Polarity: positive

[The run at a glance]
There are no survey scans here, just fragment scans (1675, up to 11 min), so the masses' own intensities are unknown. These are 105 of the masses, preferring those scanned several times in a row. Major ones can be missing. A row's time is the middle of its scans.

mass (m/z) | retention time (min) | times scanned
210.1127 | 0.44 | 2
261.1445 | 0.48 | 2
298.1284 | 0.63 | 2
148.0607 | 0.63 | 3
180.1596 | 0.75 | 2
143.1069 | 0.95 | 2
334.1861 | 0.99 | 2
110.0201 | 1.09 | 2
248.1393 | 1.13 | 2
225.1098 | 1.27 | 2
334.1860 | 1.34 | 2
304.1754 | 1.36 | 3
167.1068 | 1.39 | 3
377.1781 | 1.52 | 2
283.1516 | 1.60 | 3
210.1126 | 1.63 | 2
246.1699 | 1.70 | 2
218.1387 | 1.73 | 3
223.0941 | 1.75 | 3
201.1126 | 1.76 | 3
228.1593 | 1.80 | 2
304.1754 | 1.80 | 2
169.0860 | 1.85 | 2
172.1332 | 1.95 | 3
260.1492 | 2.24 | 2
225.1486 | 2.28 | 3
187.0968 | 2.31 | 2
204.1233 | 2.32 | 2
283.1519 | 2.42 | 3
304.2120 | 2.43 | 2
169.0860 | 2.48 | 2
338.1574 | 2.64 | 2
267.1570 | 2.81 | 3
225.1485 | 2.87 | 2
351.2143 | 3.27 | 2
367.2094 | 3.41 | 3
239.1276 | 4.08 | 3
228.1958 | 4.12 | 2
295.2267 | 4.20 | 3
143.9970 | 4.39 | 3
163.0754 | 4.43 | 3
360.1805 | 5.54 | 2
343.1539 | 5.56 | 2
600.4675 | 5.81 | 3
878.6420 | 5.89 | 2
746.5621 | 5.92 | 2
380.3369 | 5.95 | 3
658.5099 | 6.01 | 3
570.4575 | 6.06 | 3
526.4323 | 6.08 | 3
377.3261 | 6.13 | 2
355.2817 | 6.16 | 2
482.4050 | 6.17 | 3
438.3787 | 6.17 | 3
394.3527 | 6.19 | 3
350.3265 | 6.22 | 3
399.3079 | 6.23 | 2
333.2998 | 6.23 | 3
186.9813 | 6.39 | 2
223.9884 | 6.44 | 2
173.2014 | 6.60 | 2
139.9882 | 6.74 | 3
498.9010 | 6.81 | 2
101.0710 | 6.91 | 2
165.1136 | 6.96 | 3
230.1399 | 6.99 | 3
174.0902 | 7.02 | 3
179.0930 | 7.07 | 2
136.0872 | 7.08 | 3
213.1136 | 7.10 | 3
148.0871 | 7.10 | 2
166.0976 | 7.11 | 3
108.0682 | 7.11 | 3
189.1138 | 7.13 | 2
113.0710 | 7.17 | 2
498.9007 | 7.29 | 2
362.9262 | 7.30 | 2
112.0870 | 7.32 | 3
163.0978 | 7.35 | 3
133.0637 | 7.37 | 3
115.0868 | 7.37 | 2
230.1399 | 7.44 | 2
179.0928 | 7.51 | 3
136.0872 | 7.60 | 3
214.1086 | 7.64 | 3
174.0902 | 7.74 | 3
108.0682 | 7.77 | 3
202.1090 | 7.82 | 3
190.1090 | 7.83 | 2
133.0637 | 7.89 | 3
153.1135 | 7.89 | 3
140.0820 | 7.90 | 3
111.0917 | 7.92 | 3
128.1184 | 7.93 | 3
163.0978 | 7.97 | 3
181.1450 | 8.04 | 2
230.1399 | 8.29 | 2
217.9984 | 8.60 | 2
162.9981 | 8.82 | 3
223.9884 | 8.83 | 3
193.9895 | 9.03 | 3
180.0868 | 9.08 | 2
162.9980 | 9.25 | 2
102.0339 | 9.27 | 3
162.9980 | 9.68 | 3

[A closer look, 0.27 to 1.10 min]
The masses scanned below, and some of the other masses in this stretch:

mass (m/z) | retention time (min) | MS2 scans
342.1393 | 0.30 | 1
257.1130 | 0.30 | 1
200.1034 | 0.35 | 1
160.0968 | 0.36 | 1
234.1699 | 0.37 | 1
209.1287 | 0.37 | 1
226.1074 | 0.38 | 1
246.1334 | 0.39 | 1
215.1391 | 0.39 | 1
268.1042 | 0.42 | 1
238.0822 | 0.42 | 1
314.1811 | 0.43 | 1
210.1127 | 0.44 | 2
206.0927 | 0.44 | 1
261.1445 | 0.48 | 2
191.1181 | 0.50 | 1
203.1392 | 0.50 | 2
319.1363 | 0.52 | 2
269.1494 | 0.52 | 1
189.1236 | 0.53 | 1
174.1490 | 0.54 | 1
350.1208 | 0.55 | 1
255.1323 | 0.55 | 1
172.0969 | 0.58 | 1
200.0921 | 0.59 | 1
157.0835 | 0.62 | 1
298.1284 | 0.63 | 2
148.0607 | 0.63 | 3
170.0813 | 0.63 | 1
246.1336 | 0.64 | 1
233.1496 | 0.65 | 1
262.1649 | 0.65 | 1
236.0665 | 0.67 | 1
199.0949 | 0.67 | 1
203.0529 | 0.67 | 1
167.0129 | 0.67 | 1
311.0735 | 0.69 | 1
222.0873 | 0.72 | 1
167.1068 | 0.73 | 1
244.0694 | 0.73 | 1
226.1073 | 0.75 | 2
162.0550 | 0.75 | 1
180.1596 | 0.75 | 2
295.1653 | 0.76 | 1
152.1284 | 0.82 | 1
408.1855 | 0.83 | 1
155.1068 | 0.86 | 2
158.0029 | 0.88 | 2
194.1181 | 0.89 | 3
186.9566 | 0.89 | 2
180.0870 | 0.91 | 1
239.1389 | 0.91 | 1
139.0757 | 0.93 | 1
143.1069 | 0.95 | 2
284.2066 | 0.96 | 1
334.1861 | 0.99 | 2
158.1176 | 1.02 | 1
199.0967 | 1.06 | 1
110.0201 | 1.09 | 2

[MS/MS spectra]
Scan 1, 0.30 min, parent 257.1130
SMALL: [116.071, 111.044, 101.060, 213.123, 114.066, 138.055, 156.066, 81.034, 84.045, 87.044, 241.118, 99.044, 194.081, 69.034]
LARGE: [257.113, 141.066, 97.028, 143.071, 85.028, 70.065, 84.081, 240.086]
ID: Tentative composition C11H17N2O5+.
Peak formulas, by exact mass: 69.034 = C4H5O+ | 70.065 = C4H8N+ | 81.034 = C5H5O+ | 84.045 = C4H6NO+ | 84.081 = C5H10N+ | 85.028 = C4H5O2+ | 87.044 = C4H7O2+ | 97.028 = C5H5O2+ | 99.044 = C5H7O2+ | 101.060 = C5H9O2+ | 111.044 = C6H7O2+ | 116.071 = C5H10NO2+ | 138.055 = C7H8NO2+ | 141.066 = C6H9N2O2+ | 143.071 = C7H11O3+ | 156.066 = C7H10NO3+ | 194.081 = C10H12NO3+ (CH5NO2 lost) | 213.123 = C10H17N2O3+ (CO2 lost) | 240.086 = C11H14NO5+ (NH3 lost) | 257.113 = C11H17N2O5+ (precursor)
Candidates for C11H16N2O5 [M+H]+, with the chance of each: O=C(O)C1CCCN1C(=O)C1CCCN1C(=O)O 44% | edoxudine, CCc1cn(C2CC(O)C(CO)O2)c(=O)[nH]c1=O 4% | other 52%

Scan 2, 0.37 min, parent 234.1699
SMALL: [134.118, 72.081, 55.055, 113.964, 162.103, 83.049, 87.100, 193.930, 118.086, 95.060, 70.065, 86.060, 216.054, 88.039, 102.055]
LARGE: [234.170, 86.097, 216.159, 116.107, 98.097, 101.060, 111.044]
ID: C11H24NO4+; most likely C11H23NO4 as [M+H]+. No structure assigned.
Peak formulas, by exact mass: 55.055 = C4H7+ | 70.065 = C4H8N+ | 72.081 = C4H10N+ | 83.049 = C5H7O+ | 86.060 = C4H8NO+ | 86.097 = C5H12N+ | 88.039 = C3H6NO2+ | 98.097 = C6H12N+ | 101.060 = C5H9O2+ | 102.055 = C4H8NO2+ | 111.044 = C6H7O2+ | 116.107 = C6H14NO+ | 118.086 = C5H12NO2+ | 134.118 = C6H16NO2+ | 216.159 = C11H22NO3+ (H2O lost) | 234.170 = C11H24NO4+ (precursor)

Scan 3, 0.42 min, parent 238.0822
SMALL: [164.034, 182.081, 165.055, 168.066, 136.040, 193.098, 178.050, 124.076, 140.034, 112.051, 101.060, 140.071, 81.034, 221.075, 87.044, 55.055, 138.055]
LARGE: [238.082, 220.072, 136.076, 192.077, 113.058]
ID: Composition C10H12N3O4+; not identified further.
Peak formulas, by exact mass: 55.055 = C4H7+ | 81.034 = C5H5O+ | 87.044 = C4H7O2+ | 101.060 = C5H9O2+ | 112.051 = C4H6N3O+ | 124.076 = C7H10NO+ | 136.040 = C7H6NO2+ | 136.076 = C8H10NO+ | 138.055 = C7H8NO2+ | 140.034 = C6H6NO3+ (C4H6N2O lost) | 140.071 = C7H10NO2+ (C3H2N2O2 lost) | 164.034 = C8H6NO3+ (C2H6N2O lost) | 165.055 = C9H9O3+ (CH3N3O lost) | 168.066 = C8H10NO3+ (C2H2N2O lost) | 178.050 = C9H8NO3+ (CH4N2O lost) | 182.081 = C9H12NO3+ (CN2O lost) | 192.077 = C9H10N3O2+ (CH2O2 lost) | 220.072 = C10H10N3O3+ (H2O lost) | 238.082 = C10H12N3O4+ (precursor)

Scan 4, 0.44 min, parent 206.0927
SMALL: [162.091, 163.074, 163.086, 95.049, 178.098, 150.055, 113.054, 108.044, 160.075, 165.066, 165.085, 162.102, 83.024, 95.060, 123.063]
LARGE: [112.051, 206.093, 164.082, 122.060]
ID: Tentative composition C10H12N3O2+.
Peak formulas, by exact mass: 95.049 = C6H7O+ | 108.044 = C6H6NO+ (C4H6N2O lost) | 112.051 = C4H6N3O+ (C6H6O lost) | 122.060 = C7H8NO+ (C3H4N2O lost) | 150.055 = C8H8NO2+ (C2H4N2 lost) | 163.086 = C9H11N2O+ (HNCO lost) | 164.082 = C8H10N3O+ (C2H2O lost) | 178.098 = C9H12N3O+ (CO lost) | 206.093 = C10H12N3O2+ (precursor)

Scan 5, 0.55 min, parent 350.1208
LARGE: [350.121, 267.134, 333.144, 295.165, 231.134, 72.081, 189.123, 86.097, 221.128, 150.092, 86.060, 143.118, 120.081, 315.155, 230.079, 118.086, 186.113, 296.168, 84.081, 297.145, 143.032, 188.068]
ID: Composition C15H21NNaO7+; not identified further. This scan alone may not settle the call.

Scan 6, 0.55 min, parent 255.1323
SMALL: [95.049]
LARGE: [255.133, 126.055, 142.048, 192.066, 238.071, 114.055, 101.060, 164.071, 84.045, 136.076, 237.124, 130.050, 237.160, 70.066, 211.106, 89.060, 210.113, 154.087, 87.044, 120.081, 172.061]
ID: C10H20N2NaO4+; most likely C10H20N2O4 as [M+Na]+. No structure assigned.
Peak formulas, by exact mass: 70.066 = C4H8N+ | 84.045 = C4H6NO+ | 87.044 = C4H7O2+ | 89.060 = C4H9O2+ | 95.049 = C6H7O+ | 101.060 = C5H9O2+ | 114.055 = C5H8NO2+ | 120.081 = C8H10N+ | 126.055 = C6H8NO2+ | 130.050 = C5H8NO3+ | 136.076 = C8H10NO+ | 142.048 = C4H9NNaO3+ | 154.087 = C8H12NO2+ | 164.071 = C9H10NO2+ | 172.061 = C7H10NO4+ | 211.106 = C8H16N2NaO3+ (C2H4O lost) | 255.133 = C10H20N2NaO4+ (precursor)

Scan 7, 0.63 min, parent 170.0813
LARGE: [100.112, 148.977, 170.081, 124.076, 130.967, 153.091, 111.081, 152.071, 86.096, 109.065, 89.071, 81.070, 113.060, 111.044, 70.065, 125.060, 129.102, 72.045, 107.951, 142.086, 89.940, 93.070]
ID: Composition C8H12NO3+; not identified further. This scan alone may not settle the call.
Peak formulas, by exact mass: 70.065 = C4H8N+ | 72.045 = C3H6NO+ (C5H6O2 lost) | 81.070 = C6H9+ (C2H3NO3 lost) | 86.096 = C5H12N+ (C3O3 lost) | 93.070 = C7H9+ (CH3NO3 lost) | 109.065 = C7H9O+ (CH3NO2 lost) | 111.044 = C6H7O2+ (C2H5NO lost) | 111.081 = C7H11O+ (CHNO2 lost) | 113.060 = C6H9O2+ (C2H3NO lost) | 124.076 = C7H10NO+ (CH2O2 lost) | 125.060 = C7H9O2+ (CH3NO lost) | 142.086 = C7H12NO2+ (CO lost) | 152.071 = C8H10NO2+ (H2O lost) | 170.081 = C8H12NO3+ (precursor)

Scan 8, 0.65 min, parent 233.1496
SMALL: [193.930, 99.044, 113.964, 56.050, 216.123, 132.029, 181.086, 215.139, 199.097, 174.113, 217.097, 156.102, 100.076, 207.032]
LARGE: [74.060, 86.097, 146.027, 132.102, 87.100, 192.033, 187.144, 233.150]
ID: C10H21N2O4+; most likely C10H20N2O4 as [M+H]+. No structure assigned.
Peak formulas, by exact mass: 56.050 = C3H6N+ | 74.060 = C3H8NO+ | 86.097 = C5H12N+ | 99.044 = C5H7O2+ | 132.029 = C4H6NO4+ | 132.102 = C6H14NO2+ | 156.102 = C8H14NO2+ (C2H7NO2 lost) | 174.113 = C8H16NO3+ (C2H5NO lost) | 187.144 = C9H19N2O2+ (CH2O2 lost) | 215.139 = C10H19N2O3+ (H2O lost) | 216.123 = C10H18NO4+ (NH3 lost) | 233.150 = C10H21N2O4+ (precursor)

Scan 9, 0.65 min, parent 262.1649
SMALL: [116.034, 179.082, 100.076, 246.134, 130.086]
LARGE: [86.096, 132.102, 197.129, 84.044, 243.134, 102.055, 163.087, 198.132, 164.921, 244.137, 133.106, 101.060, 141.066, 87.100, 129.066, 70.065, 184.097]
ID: Tentative composition C12H24NO5+. This scan alone may not settle the call.
Peak formulas, by exact mass: 70.065 = C4H8N+ | 84.044 = C4H6NO+ | 86.096 = C5H12N+ | 100.076 = C5H10NO+ | 101.060 = C5H9O2+ | 102.055 = C4H8NO2+ | 116.034 = C4H6NO3+ | 130.086 = C6H12NO2+ | 132.102 = C6H14NO2+ | 184.097 = C9H14NO3+ | 246.134 = C11H20NO5+ (CH4 lost)

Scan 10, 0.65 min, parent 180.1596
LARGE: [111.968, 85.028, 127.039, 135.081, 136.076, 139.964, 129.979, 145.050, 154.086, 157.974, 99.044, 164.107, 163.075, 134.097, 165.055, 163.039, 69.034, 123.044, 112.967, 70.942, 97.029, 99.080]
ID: Reads as inorganic or metal-containing ion. This scan alone may not settle the call.

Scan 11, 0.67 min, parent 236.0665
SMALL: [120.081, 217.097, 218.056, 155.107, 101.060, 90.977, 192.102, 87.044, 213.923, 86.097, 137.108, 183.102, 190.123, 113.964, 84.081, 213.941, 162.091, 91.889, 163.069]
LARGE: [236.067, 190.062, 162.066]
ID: Tentative composition C10H10N3O4+.

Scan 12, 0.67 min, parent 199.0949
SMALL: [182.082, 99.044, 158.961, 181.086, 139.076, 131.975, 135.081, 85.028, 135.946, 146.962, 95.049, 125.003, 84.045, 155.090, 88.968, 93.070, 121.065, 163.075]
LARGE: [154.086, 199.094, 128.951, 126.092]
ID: By mass alone: 154.086 C8H12NO2+, 139.076 C8H11O2+, 135.081 C9H11O+, 126.092 C7H12NO+, 99.044 C5H7O2+, 85.028 C4H5O2+. Formula: undetermined. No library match.

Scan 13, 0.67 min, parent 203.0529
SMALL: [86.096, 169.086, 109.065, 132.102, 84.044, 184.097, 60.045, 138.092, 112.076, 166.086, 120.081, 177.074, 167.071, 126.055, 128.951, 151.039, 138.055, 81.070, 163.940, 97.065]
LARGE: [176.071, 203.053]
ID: Tentative composition C6H12NaO6+. Another ion of the same compound would help confirm this. Some main peaks are unassigned, so the spectrum may be mixed.

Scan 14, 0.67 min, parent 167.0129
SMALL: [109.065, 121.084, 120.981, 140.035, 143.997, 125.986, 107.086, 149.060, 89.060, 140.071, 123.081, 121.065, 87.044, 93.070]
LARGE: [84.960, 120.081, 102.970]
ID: Likely calcium adduct ion: CaC5H7N2O2+.

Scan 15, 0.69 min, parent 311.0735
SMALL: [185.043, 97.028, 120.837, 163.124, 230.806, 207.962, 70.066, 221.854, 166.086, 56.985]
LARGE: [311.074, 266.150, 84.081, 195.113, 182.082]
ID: By mass alone: 97.028 C5H5O2+, 84.081 C5H10N+, 70.066 C4H8N+. Commonly read as 84.081 (lysine or pipecolate immonium), 70.066 (proline immonium), though other structures fit. Formula: undetermined. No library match.

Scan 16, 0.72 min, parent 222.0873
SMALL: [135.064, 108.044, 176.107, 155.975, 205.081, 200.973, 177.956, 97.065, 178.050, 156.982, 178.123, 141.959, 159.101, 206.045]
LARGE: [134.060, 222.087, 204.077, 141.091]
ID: Tentative composition C10H12N3O3+.
Peak formulas, by exact mass: 108.044 = C6H6NO+ | 134.060 = C8H8NO+ (C2H4N2O2 lost) | 204.077 = C10H10N3O2+ (H2O lost) | 222.087 = C10H12N3O3+ (precursor)

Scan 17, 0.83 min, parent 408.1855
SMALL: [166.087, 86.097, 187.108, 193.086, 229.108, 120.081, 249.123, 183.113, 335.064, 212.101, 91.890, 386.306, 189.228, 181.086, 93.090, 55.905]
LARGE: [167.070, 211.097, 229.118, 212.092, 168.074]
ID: C17H30NO10+; most likely C17H26O10 as [M+NH4]+. No structure assigned.
Peak formulas, by exact mass: 166.087 = C9H12NO2+ | 167.070 = C9H11O3+ | 193.086 = C11H13O3+ | 211.097 = C11H15O4+ | 212.092 = C10H14NO4+ | 229.108 = C11H17O5+
Candidates for C17H26O10 [M+NH4]+, with the chance of each: COc1cc(CC(O)CO)cc(OC)c1OC1OC(CO)C(O)C(O)C1O 52% | Todatriol glucoside, COc1cc(CC(O)COC2OC(CO)C(O)C(O)C2O)cc(O)c1OC 10% | COc1cc(CC(O)COC2OC(CO)C(O)C(O)C2O)cc(OC)c1O 6% | other 32%

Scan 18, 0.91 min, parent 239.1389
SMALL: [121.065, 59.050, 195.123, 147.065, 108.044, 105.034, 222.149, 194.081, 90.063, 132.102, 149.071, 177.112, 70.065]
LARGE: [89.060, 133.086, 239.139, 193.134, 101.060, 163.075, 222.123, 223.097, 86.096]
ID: C12H19N2O3+; most likely C12H18N2O3 as [M+H]+. No structure assigned.
Peak formulas, by exact mass: 59.050 = C3H7O+ | 70.065 = C4H8N+ | 86.096 = C5H12N+ | 101.060 = C5H9O2+ | 105.034 = C7H5O+ | 108.044 = C6H6NO+ | 121.065 = C8H9O+ | 132.102 = C6H14NO2+ | 149.071 = C8H9N2O+ (C4H10O2 lost) | 163.075 = C10H11O2+ (C2H8N2O lost) | 193.134 = C11H17N2O+ (CH2O2 lost) | 194.081 = C10H12NO3+ (C2H7N lost) | 239.139 = C12H19N2O3+ (precursor)

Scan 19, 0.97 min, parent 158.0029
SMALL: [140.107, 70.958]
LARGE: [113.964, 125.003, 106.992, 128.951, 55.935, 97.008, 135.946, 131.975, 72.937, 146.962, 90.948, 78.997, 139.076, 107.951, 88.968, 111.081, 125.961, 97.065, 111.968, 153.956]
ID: Likely iron adduct ion: FeC5H10O2+.

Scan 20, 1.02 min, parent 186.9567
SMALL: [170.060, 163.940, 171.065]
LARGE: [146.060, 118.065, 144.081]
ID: Likely iron adduct ion: FeC4H5NO4+. This scan alone may not settle the call.

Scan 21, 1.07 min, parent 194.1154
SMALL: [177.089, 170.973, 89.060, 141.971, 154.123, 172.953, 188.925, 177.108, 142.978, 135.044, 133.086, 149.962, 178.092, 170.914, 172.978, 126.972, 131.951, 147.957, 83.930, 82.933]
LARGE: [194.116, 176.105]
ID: Tentative composition C9H17NNaO2+. This scan alone may not settle the call.
Peak formulas, by exact mass: 154.123 = C9H16NO+ (HNaO lost) | 176.105 = C9H15NNaO+ (H2O lost) | 177.089 = C9H14NaO2+ (NH3 lost) | 194.116 = C9H17NNaO2+ (precursor)
Candidates for C9H17NO2 [M+Na]+, with the chance of each: gabapentin, NCC1(CC(=O)O)CCCCC1 40% | other 60%

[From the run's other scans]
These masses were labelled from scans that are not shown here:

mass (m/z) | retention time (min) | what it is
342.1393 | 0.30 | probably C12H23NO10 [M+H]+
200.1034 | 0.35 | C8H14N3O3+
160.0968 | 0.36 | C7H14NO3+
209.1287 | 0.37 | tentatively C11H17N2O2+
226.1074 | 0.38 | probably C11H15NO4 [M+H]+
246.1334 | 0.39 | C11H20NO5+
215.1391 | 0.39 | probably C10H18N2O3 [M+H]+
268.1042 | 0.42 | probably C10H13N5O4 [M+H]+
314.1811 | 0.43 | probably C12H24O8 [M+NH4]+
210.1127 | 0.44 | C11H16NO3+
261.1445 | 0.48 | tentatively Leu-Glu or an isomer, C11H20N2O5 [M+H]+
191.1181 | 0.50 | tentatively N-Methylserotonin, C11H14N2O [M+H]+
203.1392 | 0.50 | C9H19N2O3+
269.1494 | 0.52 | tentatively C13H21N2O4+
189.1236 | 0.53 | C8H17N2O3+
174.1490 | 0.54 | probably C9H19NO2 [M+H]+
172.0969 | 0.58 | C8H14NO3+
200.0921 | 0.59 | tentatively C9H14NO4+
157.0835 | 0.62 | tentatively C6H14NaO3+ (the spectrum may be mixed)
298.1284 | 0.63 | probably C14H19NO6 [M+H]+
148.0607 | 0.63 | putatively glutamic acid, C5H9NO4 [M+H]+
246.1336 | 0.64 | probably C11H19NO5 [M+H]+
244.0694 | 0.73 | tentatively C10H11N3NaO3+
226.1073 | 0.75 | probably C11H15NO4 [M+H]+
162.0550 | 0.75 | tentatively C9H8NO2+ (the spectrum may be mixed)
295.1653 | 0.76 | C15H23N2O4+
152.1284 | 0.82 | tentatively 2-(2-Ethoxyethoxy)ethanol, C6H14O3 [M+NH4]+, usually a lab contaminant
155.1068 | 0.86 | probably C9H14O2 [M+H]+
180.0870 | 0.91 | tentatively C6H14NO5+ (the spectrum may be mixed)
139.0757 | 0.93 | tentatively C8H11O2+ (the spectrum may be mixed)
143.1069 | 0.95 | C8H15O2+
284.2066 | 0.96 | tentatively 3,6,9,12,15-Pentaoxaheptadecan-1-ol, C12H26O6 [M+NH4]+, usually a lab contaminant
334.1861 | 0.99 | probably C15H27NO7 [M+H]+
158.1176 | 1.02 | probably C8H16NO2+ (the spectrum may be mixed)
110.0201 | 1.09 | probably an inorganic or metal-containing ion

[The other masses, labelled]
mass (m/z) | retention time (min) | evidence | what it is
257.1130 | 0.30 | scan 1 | tentatively C11H17N2O5+
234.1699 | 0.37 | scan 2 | probably C11H23NO4 [M+H]+
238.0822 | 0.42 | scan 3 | C10H12N3O4+
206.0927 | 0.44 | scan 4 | tentatively C10H12N3O2+
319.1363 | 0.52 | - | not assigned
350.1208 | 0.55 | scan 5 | probably C15H21NNaO7+
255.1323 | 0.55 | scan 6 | probably C10H20N2O4 [M+Na]+
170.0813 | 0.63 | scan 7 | probably C8H12NO3+
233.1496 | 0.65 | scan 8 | probably C10H20N2O4 [M+H]+
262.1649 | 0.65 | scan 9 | tentatively C12H24NO5+
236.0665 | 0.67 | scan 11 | tentatively C10H10N3O4+
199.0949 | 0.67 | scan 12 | not assigned
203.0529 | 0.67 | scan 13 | tentatively C6H12NaO6+ (the spectrum may be mixed)
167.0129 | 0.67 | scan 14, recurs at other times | probably a calcium adduct ion (perhaps background, or a peak's tail)
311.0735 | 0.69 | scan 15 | not assigned
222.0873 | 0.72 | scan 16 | tentatively C10H12N3O3+
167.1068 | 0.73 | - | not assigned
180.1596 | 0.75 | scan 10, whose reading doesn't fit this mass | not assigned
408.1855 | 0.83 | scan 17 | probably C17H26O10 [M+NH4]+
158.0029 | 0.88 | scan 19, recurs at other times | probably an iron adduct ion (perhaps background, or a peak's tail)
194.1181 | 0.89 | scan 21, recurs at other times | tentatively C9H17NNaO2+ (perhaps background, or a peak's tail)
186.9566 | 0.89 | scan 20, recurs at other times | probably an iron adduct ion (perhaps background, or a peak's tail)
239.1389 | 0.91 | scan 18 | probably C12H18N2O3 [M+H]+
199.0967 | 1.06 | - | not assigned